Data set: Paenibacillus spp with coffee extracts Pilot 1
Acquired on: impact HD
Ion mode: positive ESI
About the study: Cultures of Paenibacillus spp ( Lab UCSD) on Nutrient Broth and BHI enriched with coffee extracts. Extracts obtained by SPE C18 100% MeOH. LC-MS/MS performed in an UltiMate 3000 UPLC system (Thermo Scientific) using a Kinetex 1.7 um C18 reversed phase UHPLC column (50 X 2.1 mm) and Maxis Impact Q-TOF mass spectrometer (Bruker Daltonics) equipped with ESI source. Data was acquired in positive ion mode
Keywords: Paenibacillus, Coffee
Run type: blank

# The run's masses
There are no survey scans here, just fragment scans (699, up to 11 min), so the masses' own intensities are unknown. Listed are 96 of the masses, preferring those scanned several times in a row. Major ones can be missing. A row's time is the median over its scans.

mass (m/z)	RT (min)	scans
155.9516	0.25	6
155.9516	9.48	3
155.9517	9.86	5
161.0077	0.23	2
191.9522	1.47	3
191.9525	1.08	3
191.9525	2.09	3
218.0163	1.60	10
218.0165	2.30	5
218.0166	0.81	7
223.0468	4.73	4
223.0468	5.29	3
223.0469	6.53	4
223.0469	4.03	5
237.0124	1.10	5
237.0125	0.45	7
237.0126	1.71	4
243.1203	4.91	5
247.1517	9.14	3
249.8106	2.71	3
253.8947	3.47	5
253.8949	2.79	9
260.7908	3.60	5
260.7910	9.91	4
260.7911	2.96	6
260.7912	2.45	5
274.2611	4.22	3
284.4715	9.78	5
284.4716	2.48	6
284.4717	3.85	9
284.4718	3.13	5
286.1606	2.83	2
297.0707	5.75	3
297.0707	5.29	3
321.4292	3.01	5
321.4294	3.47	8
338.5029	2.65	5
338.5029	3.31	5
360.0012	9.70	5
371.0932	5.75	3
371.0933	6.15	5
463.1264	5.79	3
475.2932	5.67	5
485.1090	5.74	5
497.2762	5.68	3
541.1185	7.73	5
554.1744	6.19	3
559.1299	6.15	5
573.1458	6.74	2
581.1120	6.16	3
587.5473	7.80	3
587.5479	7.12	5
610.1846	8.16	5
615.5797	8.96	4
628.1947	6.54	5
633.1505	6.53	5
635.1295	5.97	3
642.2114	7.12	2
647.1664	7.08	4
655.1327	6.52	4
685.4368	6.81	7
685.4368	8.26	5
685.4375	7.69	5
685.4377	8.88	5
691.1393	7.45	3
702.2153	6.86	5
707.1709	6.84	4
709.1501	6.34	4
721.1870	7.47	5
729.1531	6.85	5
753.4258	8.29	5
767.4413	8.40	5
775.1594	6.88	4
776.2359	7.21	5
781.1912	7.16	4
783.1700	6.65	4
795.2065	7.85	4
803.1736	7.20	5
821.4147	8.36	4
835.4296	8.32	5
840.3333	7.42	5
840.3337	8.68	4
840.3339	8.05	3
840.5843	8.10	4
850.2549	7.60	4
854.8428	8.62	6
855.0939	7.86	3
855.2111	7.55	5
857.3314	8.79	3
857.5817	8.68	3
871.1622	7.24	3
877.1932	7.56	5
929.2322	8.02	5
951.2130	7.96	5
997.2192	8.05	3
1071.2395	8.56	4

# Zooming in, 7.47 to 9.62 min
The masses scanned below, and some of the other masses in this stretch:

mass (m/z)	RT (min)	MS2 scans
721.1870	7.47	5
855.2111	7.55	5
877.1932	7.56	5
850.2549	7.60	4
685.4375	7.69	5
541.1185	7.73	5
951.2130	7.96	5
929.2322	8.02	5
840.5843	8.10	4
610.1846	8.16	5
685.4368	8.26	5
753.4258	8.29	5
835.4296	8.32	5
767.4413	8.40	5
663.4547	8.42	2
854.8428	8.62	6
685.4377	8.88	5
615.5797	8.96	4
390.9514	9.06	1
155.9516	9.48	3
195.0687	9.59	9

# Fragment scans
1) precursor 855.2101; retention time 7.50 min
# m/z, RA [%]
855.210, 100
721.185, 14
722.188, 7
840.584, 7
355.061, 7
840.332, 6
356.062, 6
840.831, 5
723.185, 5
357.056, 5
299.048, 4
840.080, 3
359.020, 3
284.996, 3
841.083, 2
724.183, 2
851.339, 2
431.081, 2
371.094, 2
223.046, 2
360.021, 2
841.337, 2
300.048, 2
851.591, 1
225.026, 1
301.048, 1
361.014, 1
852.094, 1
Ion formula probably C42H40NaO18+. A better scan would help confirm this.

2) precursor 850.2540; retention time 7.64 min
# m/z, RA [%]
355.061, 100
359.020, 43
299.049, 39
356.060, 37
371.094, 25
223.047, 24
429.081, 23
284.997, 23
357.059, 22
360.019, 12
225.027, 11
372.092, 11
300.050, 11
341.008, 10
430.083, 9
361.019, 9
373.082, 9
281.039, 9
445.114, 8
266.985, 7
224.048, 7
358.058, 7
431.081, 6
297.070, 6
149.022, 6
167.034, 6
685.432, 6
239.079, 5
Ion formula probably C42H44NO18+. Another ion of the same compound would help confirm this. Confidence 0.83.

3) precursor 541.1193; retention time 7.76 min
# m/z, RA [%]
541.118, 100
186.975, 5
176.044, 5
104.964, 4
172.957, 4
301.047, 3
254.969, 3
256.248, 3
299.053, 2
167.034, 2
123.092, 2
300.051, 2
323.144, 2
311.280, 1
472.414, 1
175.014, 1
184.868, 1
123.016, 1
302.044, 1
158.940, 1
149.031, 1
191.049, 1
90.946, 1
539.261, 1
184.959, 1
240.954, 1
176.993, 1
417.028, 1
Reads as inorganic or metal-containing ion. A better scan would help confirm this. Confidence 0.78.

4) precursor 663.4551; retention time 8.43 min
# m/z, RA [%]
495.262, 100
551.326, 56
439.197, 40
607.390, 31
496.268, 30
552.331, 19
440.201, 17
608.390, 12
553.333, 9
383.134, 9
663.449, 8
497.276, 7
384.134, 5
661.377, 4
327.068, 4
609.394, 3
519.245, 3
Neutral losses: C4H8 to 607.390. Ion formula probably C42H64O4P+. This spectrum alone may not be enough to confirm it.

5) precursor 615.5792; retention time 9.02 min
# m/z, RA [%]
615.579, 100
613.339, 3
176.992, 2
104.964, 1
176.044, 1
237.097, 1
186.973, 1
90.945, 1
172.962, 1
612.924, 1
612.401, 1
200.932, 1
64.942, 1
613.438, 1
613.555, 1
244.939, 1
Reads as inorganic or metal-containing ion. A better scan would help confirm this. Confidence 0.78.

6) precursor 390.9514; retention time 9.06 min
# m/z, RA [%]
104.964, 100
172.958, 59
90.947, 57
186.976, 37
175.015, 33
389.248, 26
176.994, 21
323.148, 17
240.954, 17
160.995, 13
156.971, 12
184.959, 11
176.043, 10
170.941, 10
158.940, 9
Reads as inorganic or metal-containing ion. Confidence 0.80.

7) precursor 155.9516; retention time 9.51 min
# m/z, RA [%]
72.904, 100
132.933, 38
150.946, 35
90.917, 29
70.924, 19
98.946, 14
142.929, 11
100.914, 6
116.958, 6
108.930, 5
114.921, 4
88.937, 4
Reads as inorganic or metal-containing ion. Confidence 0.80.

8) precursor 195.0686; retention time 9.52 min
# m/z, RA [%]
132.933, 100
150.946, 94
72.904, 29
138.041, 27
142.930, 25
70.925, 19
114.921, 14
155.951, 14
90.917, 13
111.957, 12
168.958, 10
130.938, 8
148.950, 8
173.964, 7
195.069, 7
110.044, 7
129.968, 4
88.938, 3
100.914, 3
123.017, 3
Reads as inorganic or metal-containing ion. Confidence 0.80.

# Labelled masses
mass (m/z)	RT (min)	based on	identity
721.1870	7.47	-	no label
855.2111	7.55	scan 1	tentatively C42H40NaO18+
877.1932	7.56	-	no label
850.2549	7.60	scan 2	tentatively C42H44NO18+
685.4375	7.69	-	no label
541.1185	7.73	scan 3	probably an inorganic or metal-containing ion
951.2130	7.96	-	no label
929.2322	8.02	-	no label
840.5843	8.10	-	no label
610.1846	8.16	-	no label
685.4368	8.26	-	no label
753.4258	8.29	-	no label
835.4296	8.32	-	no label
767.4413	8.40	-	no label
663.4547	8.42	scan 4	tentatively C42H64O4P+
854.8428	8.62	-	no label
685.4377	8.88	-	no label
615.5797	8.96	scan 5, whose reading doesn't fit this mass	no label
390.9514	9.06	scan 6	probably an inorganic or metal-containing ion
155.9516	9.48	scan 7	probably an inorganic or metal-containing ion
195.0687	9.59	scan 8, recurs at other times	probably an inorganic or metal-containing ion (perhaps background, or a peak's tail)